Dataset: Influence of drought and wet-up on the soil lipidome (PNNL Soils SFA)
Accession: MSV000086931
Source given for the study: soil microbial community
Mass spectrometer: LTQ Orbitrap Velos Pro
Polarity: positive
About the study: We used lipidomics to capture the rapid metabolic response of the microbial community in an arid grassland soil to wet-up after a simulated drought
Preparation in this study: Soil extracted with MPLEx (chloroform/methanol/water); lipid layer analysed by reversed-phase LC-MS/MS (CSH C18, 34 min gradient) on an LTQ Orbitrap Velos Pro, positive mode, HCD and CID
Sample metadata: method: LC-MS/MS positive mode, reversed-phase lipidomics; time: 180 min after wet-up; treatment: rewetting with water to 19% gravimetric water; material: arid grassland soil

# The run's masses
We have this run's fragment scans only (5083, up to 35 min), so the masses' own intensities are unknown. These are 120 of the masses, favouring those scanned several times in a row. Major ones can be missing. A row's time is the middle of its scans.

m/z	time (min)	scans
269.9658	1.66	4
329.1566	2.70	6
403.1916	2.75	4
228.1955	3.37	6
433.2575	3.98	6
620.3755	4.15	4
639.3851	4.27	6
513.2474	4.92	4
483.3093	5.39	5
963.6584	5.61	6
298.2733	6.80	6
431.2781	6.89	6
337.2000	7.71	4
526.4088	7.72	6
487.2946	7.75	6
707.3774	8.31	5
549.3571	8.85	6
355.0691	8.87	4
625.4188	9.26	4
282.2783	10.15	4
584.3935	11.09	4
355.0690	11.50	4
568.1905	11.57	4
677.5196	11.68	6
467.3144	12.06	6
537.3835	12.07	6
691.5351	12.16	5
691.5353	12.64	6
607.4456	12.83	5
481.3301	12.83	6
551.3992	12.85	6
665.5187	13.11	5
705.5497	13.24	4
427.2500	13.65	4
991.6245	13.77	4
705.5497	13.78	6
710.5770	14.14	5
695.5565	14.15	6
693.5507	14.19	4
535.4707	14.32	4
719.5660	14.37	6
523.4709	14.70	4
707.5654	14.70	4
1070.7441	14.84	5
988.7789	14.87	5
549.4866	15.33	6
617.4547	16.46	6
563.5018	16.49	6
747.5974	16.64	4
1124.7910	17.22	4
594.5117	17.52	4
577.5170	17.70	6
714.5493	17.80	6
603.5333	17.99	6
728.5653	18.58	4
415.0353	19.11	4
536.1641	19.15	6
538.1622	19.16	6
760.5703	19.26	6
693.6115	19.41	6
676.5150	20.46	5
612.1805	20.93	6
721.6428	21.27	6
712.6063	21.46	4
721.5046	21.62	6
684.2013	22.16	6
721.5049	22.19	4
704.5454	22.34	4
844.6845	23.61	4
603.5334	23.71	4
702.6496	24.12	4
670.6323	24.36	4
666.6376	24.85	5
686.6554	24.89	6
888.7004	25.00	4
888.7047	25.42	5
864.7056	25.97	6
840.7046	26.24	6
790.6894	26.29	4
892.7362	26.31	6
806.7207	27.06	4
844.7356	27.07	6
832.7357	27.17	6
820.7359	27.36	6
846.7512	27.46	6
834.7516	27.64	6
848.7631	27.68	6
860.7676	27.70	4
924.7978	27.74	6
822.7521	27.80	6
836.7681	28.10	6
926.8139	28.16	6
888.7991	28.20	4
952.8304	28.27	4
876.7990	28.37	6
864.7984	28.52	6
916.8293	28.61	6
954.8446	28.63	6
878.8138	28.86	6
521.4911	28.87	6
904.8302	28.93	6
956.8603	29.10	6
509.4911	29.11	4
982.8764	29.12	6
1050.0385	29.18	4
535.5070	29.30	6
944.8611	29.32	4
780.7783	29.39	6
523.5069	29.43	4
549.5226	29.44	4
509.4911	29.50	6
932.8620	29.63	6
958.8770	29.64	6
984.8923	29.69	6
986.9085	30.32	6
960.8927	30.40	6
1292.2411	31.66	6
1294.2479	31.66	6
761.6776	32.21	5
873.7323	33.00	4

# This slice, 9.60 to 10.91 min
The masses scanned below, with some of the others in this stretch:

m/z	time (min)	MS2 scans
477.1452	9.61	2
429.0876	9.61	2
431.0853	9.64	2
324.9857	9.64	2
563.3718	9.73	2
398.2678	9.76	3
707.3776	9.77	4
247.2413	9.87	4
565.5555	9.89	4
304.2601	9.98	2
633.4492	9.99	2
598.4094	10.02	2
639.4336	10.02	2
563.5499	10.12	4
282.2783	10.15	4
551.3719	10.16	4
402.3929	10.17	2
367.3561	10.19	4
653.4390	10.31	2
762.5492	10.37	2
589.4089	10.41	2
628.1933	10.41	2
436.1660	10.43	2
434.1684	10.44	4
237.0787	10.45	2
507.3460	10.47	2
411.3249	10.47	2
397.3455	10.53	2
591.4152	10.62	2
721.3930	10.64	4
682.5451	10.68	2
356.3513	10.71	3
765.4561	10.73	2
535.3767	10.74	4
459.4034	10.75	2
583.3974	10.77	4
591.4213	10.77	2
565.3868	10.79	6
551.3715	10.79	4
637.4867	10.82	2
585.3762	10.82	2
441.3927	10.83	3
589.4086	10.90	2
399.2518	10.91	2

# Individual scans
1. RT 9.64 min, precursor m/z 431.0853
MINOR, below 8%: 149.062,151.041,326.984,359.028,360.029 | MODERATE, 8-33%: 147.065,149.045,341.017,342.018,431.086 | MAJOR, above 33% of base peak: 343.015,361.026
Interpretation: Reads as metal adduct ion. (p = 0.54)

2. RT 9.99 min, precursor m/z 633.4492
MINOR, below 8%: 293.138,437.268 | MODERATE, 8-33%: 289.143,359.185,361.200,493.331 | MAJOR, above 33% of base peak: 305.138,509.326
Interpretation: Best ion formula, uncertain: C41H61O5+. (p = 0.67).
Assigned peaks: 289.143 C17H21O4+; 293.138 C16H21O5+; 305.138 C17H21O5+; 359.185 C21H27O5+; 361.200 C21H29O5+; 437.268 C28H37O4+; 493.331 C32H45O4+; 509.326 C32H45O5+

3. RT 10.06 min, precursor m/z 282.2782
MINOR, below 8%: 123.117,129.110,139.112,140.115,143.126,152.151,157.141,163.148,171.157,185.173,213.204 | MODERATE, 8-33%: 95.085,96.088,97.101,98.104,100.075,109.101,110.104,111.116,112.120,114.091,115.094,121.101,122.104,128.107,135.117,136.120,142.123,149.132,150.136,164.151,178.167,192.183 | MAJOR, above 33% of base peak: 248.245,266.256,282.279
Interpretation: Ion formula C18H36NO+; adduct and structure open. Much of the strong signal is not assigned to this ion.

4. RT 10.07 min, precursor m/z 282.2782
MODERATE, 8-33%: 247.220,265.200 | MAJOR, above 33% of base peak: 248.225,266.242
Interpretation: Best ion formula, uncertain: C18H36NO+. This scan alone may not settle the call. Much of the strong signal is not assigned to this ion.

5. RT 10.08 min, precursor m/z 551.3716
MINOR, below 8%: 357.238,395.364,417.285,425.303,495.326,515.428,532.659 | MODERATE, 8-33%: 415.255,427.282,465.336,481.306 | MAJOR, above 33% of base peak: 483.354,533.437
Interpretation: Best ion formula, uncertain: C35H51O5+. This scan alone may not settle the call. Much of the strong signal is not assigned to this ion.

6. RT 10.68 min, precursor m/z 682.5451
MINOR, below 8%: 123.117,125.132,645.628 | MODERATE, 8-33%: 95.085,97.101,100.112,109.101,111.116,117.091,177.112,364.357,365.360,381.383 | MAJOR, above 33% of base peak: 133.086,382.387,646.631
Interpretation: Reads as inorganic or metal-containing ion. This scan alone may not settle the call. (p = 0.78)

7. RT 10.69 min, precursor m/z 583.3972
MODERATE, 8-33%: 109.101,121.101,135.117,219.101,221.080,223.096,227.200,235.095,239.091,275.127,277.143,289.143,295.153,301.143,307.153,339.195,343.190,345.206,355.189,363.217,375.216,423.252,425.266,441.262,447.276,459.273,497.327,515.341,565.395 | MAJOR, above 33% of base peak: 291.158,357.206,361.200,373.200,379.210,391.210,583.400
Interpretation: Likely formula C36H54O6 ([M+H]+, ion C36H55O6+). (p = 0.86).
Assigned peaks: 109.101 C8H13+; 121.101 C9H13+; 135.117 C10H15+; 219.101 C13H15O3+; 221.080 C12H13O4+; 223.096 C12H15O4+; 227.200 C14H27O2+; 235.095 C13H15O4+; 239.091 C12H15O5+; 275.127 C16H19O4+; 277.143 C16H21O4+; 289.143 C17H21O4+; 291.158 C17H23O4+; 295.153 C16H23O5+; 301.143 C18H21O4+; 307.153 C17H23O5+; 339.195 C22H27O3+; 343.190 C21H27O4+; 345.206 C21H29O4+; 355.189 C22H27O4+; 357.206 C22H29O4+; 361.200 C21H29O5+; 363.217 C21H31O5+; 373.200 C22H29O5+; 375.216 C22H31O5+; 379.210 C21H31O6+; 391.210 C22H31O6+; 423.252 C27H35O4+; 425.266 C27H37O4+; 441.262 C27H37O5+; 459.273 C27H39O6+; 497.327 C31H45O5+ (C5H10O lost); 583.400 C36H55O6+ (precursor)

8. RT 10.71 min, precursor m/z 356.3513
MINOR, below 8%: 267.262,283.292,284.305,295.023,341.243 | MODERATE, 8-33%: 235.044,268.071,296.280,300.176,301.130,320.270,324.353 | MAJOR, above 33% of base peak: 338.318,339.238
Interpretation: Best ion formula, uncertain: C22H46NO2+.

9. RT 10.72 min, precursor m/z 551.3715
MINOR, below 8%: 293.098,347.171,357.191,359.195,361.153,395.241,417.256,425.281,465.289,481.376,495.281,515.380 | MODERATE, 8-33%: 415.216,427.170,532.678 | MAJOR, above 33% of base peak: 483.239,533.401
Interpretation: Best ion formula, uncertain: C35H51O5+. This scan alone may not settle the call. Much of the strong signal is not assigned to this ion.

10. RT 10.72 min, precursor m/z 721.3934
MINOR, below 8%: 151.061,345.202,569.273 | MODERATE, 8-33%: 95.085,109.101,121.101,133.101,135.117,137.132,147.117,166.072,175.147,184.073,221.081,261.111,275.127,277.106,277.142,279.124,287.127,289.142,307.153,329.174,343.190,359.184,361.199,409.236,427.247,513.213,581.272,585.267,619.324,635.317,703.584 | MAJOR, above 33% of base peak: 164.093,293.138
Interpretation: Low-mass fragments fit 147.117 C11H15+, 137.132 C10H17+, 135.117 C10H15+, 133.101 C10H13+, 121.101 C9H13+, 109.101 C8H13+, 95.085 C7H11+. Formula: undetermined. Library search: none.

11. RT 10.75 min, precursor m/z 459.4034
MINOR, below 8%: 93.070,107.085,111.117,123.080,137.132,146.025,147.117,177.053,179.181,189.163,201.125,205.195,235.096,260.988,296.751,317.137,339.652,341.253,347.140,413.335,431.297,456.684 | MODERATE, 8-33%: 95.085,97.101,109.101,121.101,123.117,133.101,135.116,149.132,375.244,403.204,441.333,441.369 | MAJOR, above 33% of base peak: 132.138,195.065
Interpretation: Best ion formula, uncertain: C27H55O5+. This scan alone may not settle the call.

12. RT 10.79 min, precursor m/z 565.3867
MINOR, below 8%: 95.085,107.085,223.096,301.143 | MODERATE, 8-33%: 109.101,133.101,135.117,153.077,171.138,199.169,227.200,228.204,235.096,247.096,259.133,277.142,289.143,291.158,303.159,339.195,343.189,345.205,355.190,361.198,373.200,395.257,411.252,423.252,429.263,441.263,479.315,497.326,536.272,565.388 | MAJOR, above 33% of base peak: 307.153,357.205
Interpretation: Best ion formula, uncertain: C36H53O5+. (p = 0.74).
Assigned peaks: 95.085 C7H11+; 107.085 C8H11+; 109.101 C8H13+; 133.101 C10H13+; 135.117 C10H15+; 171.138 C10H19O2+; 199.169 C12H23O2+; 223.096 C12H15O4+; 227.200 C14H27O2+; 235.096 C13H15O4+; 247.096 C14H15O4+; 259.133 C16H19O3+; 277.142 C16H21O4+; 289.143 C17H21O4+; 291.158 C17H23O4+; 301.143 C18H21O4+; 303.159 C18H23O4+; 307.153 C17H23O5+; 339.195 C22H27O3+; 343.189 C21H27O4+; 345.205 C21H29O4+; 355.190 C22H27O4+; 357.205 C22H29O4+; 373.200 C22H29O5+; 395.257 C26H35O3+; 411.252 C26H35O4+; 423.252 C27H35O4+; 429.263 C26H37O5+; 441.263 C27H37O5+; 479.315 C31H43O4+ (C5H10O lost); 497.326 C31H45O5+ (C5H8 lost); 565.388 C36H53O5+ (precursor)

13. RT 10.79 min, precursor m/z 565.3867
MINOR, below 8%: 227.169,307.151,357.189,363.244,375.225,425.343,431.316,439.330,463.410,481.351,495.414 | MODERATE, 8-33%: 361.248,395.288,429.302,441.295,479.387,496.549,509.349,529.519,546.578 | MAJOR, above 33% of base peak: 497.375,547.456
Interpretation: Best ion formula, uncertain: C36H53O5+. This scan alone may not settle the call.

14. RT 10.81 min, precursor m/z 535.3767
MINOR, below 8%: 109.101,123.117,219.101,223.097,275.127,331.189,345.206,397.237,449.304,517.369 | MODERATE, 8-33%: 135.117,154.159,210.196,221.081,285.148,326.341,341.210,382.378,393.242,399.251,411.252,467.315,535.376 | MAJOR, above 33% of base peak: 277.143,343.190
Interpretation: Best ion formula, uncertain: C35H51O4+. (p = 0.76). Likely class: Prenol lipids.
Assigned peaks: 109.101 C8H13+; 123.117 C9H15+; 135.117 C10H15+; 219.101 C13H15O3+; 221.081 C12H13O4+; 223.097 C12H15O4+; 275.127 C16H19O4+; 277.143 C16H21O4+; 285.148 C18H21O3+; 331.189 C20H27O4+; 341.210 C22H29O3+; 343.190 C21H27O4+; 345.206 C21H29O4+; 393.242 C26H33O3+; 397.237 C25H33O4+; 399.251 C25H35O4+; 411.252 C26H35O4+; 449.304 C30H41O3+ (C5H10O lost); 467.315 C30H43O4+ (C5H8 lost); 535.376 C35H51O4+ (precursor)

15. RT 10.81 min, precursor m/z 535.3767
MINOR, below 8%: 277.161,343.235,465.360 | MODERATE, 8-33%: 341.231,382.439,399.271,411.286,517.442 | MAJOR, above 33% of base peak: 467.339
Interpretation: Best ion formula, uncertain: C35H51O4+. This scan alone may not settle the call. Much of the strong signal is not assigned to this ion.

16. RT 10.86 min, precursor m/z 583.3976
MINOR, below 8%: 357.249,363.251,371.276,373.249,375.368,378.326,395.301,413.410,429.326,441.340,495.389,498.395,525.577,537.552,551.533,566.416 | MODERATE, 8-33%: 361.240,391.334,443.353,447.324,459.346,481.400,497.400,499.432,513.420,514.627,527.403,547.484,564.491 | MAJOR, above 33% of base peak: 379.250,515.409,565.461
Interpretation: Ion formula C36H55O6+; adduct and structure open. This scan alone may not settle the call.

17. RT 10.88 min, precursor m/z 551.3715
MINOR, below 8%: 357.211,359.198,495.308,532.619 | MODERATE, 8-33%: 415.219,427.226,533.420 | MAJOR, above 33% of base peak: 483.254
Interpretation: Best ion formula, uncertain: C35H51O5+. This scan alone may not settle the call. Much of the strong signal is not assigned to this ion.

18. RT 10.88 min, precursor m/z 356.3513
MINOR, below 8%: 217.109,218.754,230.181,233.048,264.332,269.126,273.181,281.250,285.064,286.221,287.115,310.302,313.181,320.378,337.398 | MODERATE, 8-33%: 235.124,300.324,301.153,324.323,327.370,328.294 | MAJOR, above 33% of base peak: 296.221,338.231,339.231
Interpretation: Best ion formula, uncertain: C22H46NO2+.

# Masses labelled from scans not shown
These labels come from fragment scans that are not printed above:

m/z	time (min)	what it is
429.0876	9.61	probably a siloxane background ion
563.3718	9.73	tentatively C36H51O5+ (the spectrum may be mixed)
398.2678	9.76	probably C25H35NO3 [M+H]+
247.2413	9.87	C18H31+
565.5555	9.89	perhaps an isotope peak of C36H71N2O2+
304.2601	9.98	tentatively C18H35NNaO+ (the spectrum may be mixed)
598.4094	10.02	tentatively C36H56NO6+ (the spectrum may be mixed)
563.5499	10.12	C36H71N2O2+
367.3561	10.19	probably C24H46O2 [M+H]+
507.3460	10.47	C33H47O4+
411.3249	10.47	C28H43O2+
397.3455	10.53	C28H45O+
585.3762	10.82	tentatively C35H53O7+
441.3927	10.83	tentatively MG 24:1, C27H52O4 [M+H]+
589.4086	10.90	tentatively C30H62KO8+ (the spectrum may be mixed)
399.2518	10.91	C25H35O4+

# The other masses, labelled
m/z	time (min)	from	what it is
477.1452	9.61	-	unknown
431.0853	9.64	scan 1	probably a metal adduct ion
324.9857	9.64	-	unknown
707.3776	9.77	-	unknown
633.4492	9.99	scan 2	tentatively C41H61O5+
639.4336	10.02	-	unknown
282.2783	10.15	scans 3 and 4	probably C18H36NO+ (the spectrum may be mixed)
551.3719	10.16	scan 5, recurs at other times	tentatively C35H51O5+ (the spectrum may be mixed) (perhaps background, or a peak's tail)
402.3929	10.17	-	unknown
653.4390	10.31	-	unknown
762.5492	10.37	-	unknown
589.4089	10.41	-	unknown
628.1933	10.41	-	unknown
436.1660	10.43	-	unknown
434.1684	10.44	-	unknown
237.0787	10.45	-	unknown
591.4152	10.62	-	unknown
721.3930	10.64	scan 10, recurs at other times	unknown (perhaps background, or a peak's tail)
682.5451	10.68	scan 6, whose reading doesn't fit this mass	unknown
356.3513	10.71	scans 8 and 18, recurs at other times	tentatively C22H46NO2+ (perhaps background, or a peak's tail)
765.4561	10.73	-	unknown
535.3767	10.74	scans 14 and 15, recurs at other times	tentatively C35H51O4+ (perhaps background, or a peak's tail)
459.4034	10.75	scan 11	tentatively C27H55O5+
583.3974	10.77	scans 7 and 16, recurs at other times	probably C36H54O6 [M+H]+ (perhaps background, or a peak's tail)
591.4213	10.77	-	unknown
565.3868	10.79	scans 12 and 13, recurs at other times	tentatively C36H53O5+ (perhaps background, or a peak's tail)
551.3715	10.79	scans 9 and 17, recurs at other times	tentatively C35H51O5+ (the spectrum may be mixed) (perhaps background, or a peak's tail)
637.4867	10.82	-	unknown